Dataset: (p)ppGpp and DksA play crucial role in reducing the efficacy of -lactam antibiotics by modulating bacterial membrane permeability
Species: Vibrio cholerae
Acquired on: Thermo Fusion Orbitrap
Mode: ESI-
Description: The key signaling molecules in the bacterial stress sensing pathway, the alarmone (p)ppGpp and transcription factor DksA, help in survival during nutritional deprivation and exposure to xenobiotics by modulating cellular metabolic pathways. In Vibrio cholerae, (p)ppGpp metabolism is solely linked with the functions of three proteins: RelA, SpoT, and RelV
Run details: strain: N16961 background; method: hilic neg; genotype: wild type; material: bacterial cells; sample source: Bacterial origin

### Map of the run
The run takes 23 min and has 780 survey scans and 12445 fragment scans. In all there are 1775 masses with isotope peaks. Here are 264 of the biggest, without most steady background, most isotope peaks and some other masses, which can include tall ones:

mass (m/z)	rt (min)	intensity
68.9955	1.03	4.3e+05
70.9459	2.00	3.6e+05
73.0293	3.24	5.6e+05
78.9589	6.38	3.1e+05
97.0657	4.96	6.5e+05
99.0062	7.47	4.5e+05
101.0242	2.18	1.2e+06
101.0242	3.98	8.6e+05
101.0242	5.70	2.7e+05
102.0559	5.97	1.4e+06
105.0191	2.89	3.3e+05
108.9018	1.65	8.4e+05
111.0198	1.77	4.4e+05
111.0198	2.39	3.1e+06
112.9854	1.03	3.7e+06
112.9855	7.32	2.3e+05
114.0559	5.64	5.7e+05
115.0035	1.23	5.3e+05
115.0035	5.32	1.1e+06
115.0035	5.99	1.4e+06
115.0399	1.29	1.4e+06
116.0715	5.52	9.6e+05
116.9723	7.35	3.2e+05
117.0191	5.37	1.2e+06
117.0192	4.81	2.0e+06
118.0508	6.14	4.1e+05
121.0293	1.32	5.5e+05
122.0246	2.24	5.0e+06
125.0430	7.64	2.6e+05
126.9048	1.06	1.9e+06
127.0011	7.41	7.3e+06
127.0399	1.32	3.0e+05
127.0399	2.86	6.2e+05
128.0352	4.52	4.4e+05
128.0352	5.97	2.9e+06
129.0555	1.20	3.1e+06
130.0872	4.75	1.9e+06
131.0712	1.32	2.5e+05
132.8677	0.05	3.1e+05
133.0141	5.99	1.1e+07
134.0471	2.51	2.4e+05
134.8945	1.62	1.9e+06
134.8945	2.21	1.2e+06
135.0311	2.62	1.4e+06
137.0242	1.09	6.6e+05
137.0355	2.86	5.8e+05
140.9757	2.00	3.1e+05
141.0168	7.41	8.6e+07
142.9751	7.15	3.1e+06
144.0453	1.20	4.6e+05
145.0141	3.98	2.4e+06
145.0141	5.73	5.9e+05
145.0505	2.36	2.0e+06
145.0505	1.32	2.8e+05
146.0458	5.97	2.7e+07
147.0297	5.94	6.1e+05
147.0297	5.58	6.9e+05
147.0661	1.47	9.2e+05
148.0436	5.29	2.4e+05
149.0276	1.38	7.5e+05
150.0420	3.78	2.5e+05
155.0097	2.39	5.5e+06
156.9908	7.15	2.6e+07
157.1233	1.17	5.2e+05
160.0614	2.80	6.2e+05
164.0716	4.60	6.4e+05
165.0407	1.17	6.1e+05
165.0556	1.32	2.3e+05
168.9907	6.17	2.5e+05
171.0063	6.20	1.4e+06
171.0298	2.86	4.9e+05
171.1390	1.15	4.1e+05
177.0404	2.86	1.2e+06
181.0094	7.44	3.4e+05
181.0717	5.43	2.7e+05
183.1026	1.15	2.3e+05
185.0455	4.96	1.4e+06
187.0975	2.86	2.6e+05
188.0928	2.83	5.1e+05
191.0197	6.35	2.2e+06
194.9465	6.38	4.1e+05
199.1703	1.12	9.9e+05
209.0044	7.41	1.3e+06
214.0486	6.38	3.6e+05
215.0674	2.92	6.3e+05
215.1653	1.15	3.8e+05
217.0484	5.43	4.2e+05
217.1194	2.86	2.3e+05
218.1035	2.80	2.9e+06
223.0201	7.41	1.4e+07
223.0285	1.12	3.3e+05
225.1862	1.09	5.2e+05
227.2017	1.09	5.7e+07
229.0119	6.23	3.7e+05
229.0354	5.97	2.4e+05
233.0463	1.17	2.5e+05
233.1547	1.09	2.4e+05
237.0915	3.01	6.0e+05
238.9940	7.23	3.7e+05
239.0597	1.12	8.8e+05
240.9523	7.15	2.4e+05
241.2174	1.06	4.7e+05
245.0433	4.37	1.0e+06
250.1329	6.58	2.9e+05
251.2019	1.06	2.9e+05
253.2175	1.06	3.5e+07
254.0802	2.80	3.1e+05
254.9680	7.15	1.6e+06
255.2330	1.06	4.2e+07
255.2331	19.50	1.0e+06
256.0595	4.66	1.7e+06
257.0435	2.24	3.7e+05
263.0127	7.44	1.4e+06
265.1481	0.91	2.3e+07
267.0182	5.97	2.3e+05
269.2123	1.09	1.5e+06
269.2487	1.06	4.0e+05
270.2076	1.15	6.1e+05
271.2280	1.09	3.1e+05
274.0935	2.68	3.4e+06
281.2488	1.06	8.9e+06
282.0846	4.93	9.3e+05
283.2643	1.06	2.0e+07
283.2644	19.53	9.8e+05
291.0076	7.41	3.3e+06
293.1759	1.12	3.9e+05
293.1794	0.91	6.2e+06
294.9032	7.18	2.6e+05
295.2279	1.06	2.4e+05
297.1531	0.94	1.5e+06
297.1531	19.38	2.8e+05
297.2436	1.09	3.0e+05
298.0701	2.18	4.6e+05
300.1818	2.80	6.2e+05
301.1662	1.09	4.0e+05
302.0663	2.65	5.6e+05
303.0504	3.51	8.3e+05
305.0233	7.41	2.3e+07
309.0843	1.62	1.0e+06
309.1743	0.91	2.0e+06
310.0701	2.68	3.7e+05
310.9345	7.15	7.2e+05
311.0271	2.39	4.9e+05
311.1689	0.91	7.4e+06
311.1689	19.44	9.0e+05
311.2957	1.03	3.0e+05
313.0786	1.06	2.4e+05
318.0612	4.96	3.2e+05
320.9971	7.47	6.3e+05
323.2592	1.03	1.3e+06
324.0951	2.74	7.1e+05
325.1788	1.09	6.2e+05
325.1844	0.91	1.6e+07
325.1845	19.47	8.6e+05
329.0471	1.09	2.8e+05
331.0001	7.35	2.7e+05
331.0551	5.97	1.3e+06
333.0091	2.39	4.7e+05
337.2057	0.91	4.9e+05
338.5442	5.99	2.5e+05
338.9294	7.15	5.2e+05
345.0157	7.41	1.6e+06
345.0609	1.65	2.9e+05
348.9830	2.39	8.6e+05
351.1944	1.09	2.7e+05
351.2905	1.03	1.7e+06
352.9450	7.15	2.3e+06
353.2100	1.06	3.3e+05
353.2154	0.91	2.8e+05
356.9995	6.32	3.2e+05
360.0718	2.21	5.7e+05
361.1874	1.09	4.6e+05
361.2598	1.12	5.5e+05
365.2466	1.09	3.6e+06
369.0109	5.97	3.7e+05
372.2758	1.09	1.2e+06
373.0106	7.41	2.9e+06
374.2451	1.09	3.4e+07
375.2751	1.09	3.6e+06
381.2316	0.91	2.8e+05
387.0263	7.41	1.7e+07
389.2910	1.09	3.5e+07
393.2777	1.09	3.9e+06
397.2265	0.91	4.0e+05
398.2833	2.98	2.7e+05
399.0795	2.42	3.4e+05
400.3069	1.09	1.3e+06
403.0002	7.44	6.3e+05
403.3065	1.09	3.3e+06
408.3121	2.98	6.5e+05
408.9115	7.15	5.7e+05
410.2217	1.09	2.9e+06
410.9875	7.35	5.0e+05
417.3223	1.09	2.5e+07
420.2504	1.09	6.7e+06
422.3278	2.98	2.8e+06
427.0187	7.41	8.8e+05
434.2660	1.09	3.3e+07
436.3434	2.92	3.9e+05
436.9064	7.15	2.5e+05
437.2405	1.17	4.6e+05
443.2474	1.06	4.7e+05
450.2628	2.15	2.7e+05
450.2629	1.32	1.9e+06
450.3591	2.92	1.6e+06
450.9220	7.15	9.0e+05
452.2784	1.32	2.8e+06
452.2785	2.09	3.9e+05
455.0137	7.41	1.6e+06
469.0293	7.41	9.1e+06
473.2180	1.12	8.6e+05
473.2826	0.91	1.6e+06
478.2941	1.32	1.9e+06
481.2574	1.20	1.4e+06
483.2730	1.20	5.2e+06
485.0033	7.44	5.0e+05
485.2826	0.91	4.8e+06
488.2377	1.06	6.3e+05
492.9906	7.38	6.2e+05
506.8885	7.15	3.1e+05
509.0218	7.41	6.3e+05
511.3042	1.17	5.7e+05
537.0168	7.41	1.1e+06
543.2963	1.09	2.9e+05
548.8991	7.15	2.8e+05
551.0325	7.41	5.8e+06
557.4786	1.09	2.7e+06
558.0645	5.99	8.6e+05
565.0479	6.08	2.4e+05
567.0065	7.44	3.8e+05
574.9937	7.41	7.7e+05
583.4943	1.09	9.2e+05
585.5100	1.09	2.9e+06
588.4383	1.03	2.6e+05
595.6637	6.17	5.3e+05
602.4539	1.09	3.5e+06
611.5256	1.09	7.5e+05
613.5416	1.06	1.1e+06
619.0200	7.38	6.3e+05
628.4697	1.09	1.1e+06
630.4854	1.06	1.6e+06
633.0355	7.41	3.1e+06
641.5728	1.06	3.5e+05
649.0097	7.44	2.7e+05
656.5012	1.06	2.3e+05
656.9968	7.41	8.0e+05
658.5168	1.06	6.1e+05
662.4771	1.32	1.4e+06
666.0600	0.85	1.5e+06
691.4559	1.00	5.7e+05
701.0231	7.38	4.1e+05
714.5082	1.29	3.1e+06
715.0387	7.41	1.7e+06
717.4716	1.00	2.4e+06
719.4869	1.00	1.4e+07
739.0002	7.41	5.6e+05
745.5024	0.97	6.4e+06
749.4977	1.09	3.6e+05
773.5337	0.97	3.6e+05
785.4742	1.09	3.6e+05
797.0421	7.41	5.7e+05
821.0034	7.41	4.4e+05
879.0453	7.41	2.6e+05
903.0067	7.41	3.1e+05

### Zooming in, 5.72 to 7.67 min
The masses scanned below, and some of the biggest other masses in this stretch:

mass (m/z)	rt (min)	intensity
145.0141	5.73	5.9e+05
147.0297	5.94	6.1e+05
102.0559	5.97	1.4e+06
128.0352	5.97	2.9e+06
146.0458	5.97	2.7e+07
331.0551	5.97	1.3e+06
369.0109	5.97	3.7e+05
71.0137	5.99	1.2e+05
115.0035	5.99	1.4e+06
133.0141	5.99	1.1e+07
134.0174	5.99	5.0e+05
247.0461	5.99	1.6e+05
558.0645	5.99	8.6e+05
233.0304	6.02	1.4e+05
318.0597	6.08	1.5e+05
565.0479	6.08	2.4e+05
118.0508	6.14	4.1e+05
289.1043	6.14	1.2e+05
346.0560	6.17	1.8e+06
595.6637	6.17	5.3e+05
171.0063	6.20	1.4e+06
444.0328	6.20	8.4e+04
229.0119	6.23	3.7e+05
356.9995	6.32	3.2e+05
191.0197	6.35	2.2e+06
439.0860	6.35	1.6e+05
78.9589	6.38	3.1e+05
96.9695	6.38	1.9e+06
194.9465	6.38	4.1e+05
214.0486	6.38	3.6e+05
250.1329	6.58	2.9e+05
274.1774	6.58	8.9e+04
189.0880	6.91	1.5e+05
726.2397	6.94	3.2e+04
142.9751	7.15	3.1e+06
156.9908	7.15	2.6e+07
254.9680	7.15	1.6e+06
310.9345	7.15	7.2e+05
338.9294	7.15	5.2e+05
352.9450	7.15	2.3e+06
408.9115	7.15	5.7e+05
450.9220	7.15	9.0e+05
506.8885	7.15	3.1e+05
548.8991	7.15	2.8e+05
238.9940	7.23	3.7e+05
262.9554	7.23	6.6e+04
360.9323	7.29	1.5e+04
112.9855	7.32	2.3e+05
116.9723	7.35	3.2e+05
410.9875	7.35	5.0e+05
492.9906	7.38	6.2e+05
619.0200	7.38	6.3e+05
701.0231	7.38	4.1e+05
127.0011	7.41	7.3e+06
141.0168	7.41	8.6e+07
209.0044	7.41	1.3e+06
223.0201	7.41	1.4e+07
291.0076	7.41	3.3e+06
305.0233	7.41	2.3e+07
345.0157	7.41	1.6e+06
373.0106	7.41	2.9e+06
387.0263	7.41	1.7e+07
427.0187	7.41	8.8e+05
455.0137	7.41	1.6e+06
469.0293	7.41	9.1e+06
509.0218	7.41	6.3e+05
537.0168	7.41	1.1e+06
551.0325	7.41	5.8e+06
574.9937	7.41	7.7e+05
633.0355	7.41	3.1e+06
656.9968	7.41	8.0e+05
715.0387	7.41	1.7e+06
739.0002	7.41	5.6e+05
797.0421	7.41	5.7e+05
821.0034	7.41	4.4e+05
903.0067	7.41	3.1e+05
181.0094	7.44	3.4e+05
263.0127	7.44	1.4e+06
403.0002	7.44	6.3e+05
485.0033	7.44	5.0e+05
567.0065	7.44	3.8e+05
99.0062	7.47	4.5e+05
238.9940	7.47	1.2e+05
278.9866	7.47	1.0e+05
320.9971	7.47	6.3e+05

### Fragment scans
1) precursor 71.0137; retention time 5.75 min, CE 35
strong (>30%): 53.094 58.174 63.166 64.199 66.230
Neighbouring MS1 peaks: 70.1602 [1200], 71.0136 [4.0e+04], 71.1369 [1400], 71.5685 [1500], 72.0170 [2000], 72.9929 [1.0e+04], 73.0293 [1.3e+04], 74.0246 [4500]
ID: The ion is C3H3O2-. May be an in-source fragment. Some main peaks are unassigned, so the spectrum may be mixed.

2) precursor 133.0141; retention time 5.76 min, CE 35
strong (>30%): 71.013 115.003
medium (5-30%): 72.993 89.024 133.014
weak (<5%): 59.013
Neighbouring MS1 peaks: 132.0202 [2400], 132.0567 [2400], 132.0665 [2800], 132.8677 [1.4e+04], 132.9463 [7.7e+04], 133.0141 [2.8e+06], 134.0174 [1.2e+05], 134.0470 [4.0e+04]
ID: The ion is C4H5O5-. (p = 1.00). Likely class: Hydroxy acids and derivatives.
Annotated peaks:
  71.013 C3H3O2- loss of CH2O3
  72.993 C2HO3- loss of C2H4O2
  89.024 C3H5O3- loss of CO2
  115.003 C4H3O4- loss of H2O
  133.014 C4H5O5- precursor

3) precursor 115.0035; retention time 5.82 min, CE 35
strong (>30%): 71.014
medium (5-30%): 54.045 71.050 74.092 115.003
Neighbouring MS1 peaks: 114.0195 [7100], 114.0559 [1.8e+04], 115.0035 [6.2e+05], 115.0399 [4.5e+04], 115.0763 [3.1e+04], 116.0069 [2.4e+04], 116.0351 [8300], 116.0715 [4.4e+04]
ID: Elutes with scan 2, whose fragments include this mass, so it may be a piece broken off in the ion source. From this scan alone: Likely formula C4H4O4 ([M-H]-, ion C4H3O4-). (p = 0.94).
Chance of each structure for C4H4O4 [M-H]-:
  Fumaric acid, O=C(O)C=CC(=O)O, p=0.16
  3-hydroxy-4-oxobut-2-enoic acid, O=CC(O)=CC(=O)O, p=0.04
  something else, p=0.80
Annotated peaks:
  71.014 C3H3O2- loss of CO2
  115.003 C4H3O4- precursor

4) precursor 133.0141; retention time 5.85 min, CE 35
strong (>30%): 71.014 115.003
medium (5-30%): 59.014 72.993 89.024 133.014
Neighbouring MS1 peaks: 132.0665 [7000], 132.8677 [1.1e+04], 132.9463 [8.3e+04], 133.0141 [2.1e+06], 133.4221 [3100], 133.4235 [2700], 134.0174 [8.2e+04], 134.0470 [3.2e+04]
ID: The ion is C4H5O5-. (p = 1.00). Likely class: Hydroxy acids and derivatives.
Annotated peaks:
  59.014 C2H3O2- loss of C2H2O3
  71.014 C3H3O2- loss of CH2O3
  72.993 C2HO3- loss of C2H4O2
  89.024 C3H5O3- loss of CO2
  115.003 C4H3O4- loss of H2O
  133.014 C4H5O5- precursor

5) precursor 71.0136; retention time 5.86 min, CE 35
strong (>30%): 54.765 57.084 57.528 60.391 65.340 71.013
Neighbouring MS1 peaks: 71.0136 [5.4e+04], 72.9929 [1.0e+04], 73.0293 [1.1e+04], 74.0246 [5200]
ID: Comes out with scan 3, whose fragments include this mass, so it may be a piece formed before the scan. Without that clue: The ion is C3H3O2-. May be an in-source fragment. Some main peaks are unassigned, so the spectrum may be mixed.

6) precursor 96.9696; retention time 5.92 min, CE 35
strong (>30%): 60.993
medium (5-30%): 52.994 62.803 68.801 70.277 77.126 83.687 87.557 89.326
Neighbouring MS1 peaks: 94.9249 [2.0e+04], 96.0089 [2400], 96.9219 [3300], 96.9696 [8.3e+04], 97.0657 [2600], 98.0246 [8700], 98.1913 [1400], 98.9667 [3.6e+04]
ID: Ion formula probably CH2ClO3-. This scan alone may not settle the call. (p = 0.88).
Annotated peaks:
  60.993 CHO3- loss of HCl

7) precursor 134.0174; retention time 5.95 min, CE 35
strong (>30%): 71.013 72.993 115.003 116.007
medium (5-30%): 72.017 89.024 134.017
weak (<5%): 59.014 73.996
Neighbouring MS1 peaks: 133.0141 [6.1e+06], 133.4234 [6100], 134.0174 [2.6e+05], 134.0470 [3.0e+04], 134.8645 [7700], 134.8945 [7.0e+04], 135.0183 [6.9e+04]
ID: Likely Malic acid, O=C(O)CC(O)C(=O)O (C4H6O5, [M-H]-). The selected precursor is its M+1 isotope peak. (p = 0.77)

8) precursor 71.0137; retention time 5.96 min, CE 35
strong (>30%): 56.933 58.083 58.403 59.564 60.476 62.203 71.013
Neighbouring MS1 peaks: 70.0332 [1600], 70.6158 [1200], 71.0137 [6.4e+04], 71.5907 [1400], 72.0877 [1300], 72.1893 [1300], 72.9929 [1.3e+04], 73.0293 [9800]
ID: Elutes with scan 3, which has this ion among its fragments, so it may be a piece broken off in the ion source. From this scan alone: Ion formula probably C3H3O2-. Another ion of the same compound would help confirm this. Some main peaks are unassigned, so the spectrum may be mixed.

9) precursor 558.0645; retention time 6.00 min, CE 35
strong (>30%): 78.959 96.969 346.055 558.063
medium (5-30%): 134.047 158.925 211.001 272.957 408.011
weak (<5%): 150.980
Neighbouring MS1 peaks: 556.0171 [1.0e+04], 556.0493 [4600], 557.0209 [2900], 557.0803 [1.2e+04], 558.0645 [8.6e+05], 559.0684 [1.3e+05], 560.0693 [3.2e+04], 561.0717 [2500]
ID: [M-H]-, C15H23N5O14P2, Nc1ncnc2c1ncn2C1OC(COP(=O)(O)OP(=O)(O)OCC2OC(O)C(O)C2O)C(O)C1O, Adenosine 5'-diphosphoribose [level 2] The isomer Nc1ncnc2c1ncn2C1OC(COP(=O)(O)OP(=O)(O)OCC(O)C(O)C(O)C=O)C(O)C1O fits about as well. Belongs to Purine nucleotides.
Annotated peaks:
  78.959 O3P-
  96.969 H2O4P-
  134.047 C5H4N5-
  150.980 C3H4O5P-
  211.001 C5H8O7P-
  408.011 C10H12N5O9P2-
  558.063 C15H22N5O14P2- precursor

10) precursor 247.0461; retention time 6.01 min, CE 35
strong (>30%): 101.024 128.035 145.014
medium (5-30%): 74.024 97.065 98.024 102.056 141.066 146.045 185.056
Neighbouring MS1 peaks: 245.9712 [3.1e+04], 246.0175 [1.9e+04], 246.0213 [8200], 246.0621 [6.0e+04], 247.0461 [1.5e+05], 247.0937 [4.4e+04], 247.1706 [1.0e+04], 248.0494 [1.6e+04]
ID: The ion is C9H11O8-. (p = 0.90).
Annotated peaks:
  97.065 C6H9O-
  101.024 C4H5O3-
  145.014 C5H5O5-

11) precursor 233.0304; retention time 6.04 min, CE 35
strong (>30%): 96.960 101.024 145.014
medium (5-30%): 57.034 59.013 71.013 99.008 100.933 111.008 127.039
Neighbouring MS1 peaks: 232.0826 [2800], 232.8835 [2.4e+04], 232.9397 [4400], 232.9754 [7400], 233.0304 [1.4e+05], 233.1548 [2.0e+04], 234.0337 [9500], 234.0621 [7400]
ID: Likely formula C8H10O8 ([M-H]-, ion C8H9O8-). (p = 0.98).
Annotated peaks:
  57.034 C3H5O-
  59.013 C2H3O2-
  71.013 C3H3O2-
  99.008 C4H3O3-
  101.024 C4H5O3-
  111.008 C5H3O3-
  127.039 C6H7O3-
  145.014 C5H5O5- loss of C3H4O3

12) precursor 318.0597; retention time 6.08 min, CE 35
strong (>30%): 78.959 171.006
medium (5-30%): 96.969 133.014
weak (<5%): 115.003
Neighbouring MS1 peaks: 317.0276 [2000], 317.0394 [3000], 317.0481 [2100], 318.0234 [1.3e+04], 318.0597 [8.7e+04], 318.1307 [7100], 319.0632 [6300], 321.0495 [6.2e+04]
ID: Likely formula C8H18NO10P ([M-H]-, ion C8H17NO10P-). (p = 0.97).
Annotated peaks:
  78.959 O3P-
  96.969 H2O4P-
  133.014 C4H5O5-
  171.006 C3H8O6P-

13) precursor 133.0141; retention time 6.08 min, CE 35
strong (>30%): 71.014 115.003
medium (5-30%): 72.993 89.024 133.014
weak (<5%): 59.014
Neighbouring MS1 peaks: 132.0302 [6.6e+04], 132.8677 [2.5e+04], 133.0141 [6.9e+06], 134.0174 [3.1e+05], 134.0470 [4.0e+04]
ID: The ion is C4H5O5-. (p = 1.00). Likely class: Hydroxy acids and derivatives.
Annotated peaks:
  71.014 C3H3O2- loss of CH2O3
  72.993 C2HO3- loss of C2H4O2
  89.024 C3H5O3- loss of CO2
  115.003 C4H3O4- loss of H2O
  133.014 C4H5O5- precursor

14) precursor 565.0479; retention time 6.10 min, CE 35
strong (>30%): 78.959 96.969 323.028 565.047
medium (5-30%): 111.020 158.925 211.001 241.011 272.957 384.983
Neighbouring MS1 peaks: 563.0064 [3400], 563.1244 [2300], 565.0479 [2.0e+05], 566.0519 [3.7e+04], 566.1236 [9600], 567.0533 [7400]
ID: Uridine diphosphate glucose, C15H24N2O17P2, [M-H]-, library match (level 2). SMILES O=c1nc(O)ccn1C1OC(COP(=O)(O)OP(=O)(O)OC2OC(CO)C(O)C(O)C2O)C(O)C1O Regioisomers cannot be ruled out by MS2. Belongs to Nucleosides, nucleotides, and analogues > Pyrimidine nucleotides.
Annotated peaks:
  78.959 O3P-
  96.969 H2O4P-
  111.020 C4H3N2O2-
  211.001 C5H8O7P-
  241.011 C6H10O8P-
  323.028 C9H12N2O9P-
  384.983 C9H11N2O11P2-
  565.047 C15H23N2O17P2- precursor

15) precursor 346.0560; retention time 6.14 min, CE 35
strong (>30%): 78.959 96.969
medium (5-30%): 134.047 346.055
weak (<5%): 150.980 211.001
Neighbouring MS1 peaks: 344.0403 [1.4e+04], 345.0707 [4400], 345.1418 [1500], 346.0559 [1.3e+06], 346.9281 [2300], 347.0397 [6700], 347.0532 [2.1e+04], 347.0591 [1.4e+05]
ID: adenosine 5'-monophosphate, C10H14N5O7P, [M-H]-, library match (level 2). SMILES Nc1ncnc2c1ncn2C1OC(COP(=O)(O)O)C(O)C1O Ambiguous: 3'-AMP (Nc1ncnc2c1ncn2C1OC(CO)C(OP(=O)(O)O)C1O) fits too. Compound class: Nucleosides, nucleotides, and analogues / Purine nucleotides.
Annotated peaks:
  78.959 O3P-
  96.969 H2O4P-
  134.047 C5H4N5-
  150.980 C3H4O5P-
  346.055 C10H13N5O7P- precursor

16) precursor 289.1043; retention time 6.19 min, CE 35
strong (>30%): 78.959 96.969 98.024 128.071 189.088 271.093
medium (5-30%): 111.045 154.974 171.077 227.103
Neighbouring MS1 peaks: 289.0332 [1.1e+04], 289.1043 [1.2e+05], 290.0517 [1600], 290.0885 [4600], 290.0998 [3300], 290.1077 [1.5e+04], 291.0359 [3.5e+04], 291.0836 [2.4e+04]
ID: The ion is C11H17N2O7-. (p = 1.00). Likely class: Carboxylic acids and derivatives.
Annotated peaks:
  98.024 C4H4NO2-
  111.045 C6H7O2-
  128.071 C6H10NO2-
  171.077 C7H11N2O3-
  189.088 C7H13N2O4-
  227.103 C10H15N2O4- loss of CH2O3
  271.093 C11H15N2O6- loss of H2O

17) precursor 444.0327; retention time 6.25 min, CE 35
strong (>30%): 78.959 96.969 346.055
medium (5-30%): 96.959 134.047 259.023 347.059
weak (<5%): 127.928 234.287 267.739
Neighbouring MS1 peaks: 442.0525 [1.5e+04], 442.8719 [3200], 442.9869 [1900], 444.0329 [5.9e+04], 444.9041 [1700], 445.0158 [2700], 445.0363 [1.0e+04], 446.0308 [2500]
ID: Ion formula probably C10H16N5O11P2-. (p = 0.79).
Annotated peaks:
  78.959 O3P-
  96.969 H2O4P-
  134.047 C5H4N5-
  259.023 C7H8N4O5P-
  346.055 C10H13N5O7P- loss of H3PO4

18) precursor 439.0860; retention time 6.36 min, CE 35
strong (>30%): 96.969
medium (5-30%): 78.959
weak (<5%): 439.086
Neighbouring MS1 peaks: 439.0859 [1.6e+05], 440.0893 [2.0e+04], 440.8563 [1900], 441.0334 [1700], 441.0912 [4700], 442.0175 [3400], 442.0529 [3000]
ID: Ion formula probably C12H24O15P-. (p = 0.57). Likely class: Organooxygen compounds.
Annotated peaks:
  78.959 O3P-
  96.969 H2O4P-
  439.086 C12H24O15P- precursor

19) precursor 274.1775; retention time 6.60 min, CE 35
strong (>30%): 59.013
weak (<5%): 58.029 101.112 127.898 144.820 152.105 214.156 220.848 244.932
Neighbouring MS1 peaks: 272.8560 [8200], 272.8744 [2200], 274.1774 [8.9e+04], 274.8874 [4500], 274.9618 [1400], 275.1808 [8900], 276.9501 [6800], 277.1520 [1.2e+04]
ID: The ion is C12H24N3O4-. (p = 0.96).
Annotated peaks:
  59.013 C2H3O2-

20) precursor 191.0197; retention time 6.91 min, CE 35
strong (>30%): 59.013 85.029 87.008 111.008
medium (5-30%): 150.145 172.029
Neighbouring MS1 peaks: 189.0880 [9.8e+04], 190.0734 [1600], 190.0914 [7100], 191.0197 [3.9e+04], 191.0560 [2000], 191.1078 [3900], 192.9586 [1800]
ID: The ion is C6H7O7-. (p = 1.00). Likely class: Carboxylic acids and derivatives.
Annotated peaks:
  59.013 C2H3O2-
  85.029 C4H5O2-
  87.008 C3H3O3-
  111.008 C5H3O3- loss of CH4O4

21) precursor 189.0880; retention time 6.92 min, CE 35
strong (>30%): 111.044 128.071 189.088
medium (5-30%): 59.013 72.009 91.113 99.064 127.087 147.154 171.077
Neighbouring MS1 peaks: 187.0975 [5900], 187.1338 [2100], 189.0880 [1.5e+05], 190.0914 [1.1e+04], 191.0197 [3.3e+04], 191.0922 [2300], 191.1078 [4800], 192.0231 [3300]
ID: Likely formula C7H14N2O4 ([M-H]-, ion C7H13N2O4-). (p = 0.97). Likely class: Carboxylic acids and derivatives.
Chance of each structure for C7H14N2O4 [M-H]-:
  2,6-diaminopimelic acid, NC(CCCC(N)C(=O)O)C(=O)O, p=0.43
  2,5-diamino-3-methylhexanedioic acid, CC(CC(N)C(=O)O)C(N)C(=O)O, p=0.19
  2,5-diaminoheptanedioic acid, NC(CCC(N)C(=O)O)CC(=O)O, p=0.07
  2,4-diaminoheptanedioic acid, NC(CCC(=O)O)CC(N)C(=O)O, p=0.03
  something else, p=0.28
Annotated peaks:
  59.013 C2H3O2-
  72.009 C2H2NO2-
  111.044 C6H7O2- loss of CH6N2O2
  127.087 C6H11N2O- loss of CH2O3
  128.071 C6H10NO2- loss of CH3NO2
  171.077 C7H11N2O3- loss of H2O
  189.088 C7H13N2O4- precursor

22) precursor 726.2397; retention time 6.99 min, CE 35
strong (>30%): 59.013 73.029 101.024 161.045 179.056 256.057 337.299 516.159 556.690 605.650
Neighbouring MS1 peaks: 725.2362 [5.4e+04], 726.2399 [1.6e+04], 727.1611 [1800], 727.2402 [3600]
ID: Ion formula probably C26H45O23-. The selected precursor is its M+1 isotope peak. (p = 0.90)

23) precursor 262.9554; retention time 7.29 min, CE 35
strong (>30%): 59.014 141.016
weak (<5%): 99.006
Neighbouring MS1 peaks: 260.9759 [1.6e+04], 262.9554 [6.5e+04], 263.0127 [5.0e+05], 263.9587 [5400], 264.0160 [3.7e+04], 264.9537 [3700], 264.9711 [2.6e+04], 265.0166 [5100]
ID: Probably not a sample metabolite as such: salt cluster ion, C4H6O8ClNa2-. (p = 0.97) The spectrum may be mixed.

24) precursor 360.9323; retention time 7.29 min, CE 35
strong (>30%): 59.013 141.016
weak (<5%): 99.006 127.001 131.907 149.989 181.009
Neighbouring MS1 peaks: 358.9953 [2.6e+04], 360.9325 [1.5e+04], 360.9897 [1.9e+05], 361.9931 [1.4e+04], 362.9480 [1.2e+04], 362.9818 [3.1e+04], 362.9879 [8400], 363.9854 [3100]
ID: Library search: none. Tentative formulas, best first: C13H5BrF3O4-, score 0.13. The spectrum may be mixed.

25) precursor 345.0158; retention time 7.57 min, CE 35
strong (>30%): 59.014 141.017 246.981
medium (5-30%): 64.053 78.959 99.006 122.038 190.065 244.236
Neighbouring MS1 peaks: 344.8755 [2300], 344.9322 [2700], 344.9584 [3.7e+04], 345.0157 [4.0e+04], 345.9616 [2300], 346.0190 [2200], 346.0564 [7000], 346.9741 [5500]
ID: Probably not a sample metabolite as such: salt cluster ion, C8H13O9Na4-. (p = 0.91) The spectrum may be mixed.

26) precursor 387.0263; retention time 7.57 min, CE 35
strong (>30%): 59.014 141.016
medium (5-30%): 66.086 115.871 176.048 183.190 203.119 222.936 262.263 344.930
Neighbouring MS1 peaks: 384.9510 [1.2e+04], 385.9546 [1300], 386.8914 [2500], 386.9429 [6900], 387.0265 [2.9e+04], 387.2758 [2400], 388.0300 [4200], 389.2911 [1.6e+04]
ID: Probably not a sample metabolite as such: salt cluster ion, C10H15O10Na4-. (p = 0.85)

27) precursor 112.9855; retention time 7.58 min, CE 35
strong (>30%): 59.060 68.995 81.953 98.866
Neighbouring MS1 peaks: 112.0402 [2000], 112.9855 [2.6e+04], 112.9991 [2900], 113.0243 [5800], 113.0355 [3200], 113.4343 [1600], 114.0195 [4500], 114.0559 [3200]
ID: Ion formula probably C2F3O2-. This scan alone may not settle the call. Some main peaks are unassigned, so the spectrum may be mixed.

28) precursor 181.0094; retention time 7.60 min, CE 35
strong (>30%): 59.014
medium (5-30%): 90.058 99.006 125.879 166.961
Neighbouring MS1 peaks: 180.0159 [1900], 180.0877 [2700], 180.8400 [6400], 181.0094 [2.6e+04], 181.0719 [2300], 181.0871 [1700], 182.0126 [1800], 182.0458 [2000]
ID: Probably not a sample metabolite as such: salt cluster ion, C4H7O5Na2-. This scan alone may not settle the call. (p = 0.95)

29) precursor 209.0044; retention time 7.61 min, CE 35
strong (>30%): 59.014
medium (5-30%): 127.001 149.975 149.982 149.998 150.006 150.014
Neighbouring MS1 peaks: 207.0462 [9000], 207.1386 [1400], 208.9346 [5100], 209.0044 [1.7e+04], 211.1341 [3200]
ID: Probably not a sample metabolite as such: salt cluster ion, C5H7O6Na2-. (p = 0.95)

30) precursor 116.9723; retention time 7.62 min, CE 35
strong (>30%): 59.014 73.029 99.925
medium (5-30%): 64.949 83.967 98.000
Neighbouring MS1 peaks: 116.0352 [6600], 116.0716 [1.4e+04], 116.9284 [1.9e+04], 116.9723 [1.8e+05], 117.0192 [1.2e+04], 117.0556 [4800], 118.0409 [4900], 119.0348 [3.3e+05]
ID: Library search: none. No confident formula.

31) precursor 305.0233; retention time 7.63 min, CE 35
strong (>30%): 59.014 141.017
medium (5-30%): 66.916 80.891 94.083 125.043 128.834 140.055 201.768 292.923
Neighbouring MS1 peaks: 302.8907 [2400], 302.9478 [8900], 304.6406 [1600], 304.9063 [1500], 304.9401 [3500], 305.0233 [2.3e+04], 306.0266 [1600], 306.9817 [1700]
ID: Probably not a sample metabolite as such: salt cluster ion, C8H12O8Na3-. This scan alone may not settle the call. (p = 0.95)

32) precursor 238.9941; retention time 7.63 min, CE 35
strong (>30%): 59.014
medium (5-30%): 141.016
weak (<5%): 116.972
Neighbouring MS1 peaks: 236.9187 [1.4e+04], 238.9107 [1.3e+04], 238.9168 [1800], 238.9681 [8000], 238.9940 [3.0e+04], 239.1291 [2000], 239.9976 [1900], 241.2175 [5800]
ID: Probably not a sample metabolite as such: salt cluster ion, C4H9O8PNa-. (p = 0.97)

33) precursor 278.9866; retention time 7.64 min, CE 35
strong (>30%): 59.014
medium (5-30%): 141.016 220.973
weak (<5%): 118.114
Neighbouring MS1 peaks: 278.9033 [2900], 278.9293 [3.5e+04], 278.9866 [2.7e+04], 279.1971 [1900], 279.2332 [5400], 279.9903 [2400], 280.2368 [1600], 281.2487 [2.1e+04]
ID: Probably not a sample metabolite as such: salt cluster ion, C4H10O9PNa2-. This scan alone may not settle the call. (p = 0.95) The spectrum may be mixed.

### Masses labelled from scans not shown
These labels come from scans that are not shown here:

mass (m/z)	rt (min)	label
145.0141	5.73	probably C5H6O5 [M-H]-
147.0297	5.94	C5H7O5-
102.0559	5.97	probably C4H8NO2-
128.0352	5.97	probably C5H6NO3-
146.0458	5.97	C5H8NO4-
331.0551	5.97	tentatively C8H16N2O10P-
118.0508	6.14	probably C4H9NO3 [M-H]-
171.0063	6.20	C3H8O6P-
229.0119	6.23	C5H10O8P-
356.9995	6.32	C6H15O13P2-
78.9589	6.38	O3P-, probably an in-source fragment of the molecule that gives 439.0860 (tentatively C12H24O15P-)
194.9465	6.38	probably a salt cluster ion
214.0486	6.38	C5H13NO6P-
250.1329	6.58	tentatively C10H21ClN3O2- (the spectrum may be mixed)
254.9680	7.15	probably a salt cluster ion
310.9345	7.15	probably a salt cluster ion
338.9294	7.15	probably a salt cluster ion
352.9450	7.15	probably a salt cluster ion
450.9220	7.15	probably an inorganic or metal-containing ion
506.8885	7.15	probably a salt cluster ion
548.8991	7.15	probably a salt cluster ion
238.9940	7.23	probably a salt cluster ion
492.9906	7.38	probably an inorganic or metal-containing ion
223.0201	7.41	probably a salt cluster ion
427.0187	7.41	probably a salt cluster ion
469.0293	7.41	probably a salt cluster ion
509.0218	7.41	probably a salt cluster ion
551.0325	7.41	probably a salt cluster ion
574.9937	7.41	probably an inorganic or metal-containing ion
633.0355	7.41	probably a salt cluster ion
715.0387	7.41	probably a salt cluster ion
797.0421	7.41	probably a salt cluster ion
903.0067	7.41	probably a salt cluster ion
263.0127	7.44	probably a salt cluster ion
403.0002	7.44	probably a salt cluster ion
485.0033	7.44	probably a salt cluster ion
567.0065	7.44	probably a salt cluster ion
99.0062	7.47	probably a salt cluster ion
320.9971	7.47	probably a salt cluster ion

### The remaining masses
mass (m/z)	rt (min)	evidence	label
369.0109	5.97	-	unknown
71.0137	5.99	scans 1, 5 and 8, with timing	C3H3O2-, probably an in-source fragment of the molecule that gives 133.0141 (C4H5O5-)
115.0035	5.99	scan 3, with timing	C4H3O4-, probably an in-source fragment of the molecule that gives 133.0141 (C4H5O5-)
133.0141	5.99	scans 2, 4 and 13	C4H5O5-
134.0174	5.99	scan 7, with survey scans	probably an isotope peak of 133.0141
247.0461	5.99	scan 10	C9H11O8-
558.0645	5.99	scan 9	putatively Adenosine 5'-diphosphoribose or an isomer, C15H23N5O14P2 [M-H]-
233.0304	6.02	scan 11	probably C8H10O8 [M-H]-
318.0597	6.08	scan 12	probably C8H18NO10P [M-H]-
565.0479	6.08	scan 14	putatively Uridine diphosphate glucose or an isomer, C15H24N2O17P2 [M-H]-
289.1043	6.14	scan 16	C11H17N2O7-
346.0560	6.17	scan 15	putatively adenosine 5'-monophosphate or an isomer, C10H14N5O7P [M-H]-
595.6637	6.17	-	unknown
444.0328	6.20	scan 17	tentatively C10H16N5O11P2-
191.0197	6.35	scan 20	C6H7O7-
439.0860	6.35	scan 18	tentatively C12H24O15P-
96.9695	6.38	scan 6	tentatively CH2ClO3-
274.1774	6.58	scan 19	C12H24N3O4-
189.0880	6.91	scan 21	probably C7H14N2O4 [M-H]-
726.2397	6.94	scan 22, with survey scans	probably an isotope peak of 725.2362
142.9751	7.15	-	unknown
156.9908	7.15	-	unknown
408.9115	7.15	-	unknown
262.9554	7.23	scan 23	probably a salt cluster ion
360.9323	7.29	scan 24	unknown
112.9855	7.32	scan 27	tentatively C2F3O2- (the spectrum may be mixed)
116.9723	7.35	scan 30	unknown
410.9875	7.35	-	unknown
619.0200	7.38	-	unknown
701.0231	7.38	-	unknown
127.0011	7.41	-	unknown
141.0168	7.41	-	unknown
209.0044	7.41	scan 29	probably a salt cluster ion
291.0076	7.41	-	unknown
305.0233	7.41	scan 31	probably a salt cluster ion
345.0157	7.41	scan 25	probably a salt cluster ion
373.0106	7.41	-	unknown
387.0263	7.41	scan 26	probably a salt cluster ion
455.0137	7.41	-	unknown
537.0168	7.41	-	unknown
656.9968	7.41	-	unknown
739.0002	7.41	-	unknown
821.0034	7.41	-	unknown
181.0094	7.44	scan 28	probably a salt cluster ion
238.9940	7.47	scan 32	probably a salt cluster ion
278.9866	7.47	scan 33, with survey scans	probably an isotope peak of 276.9920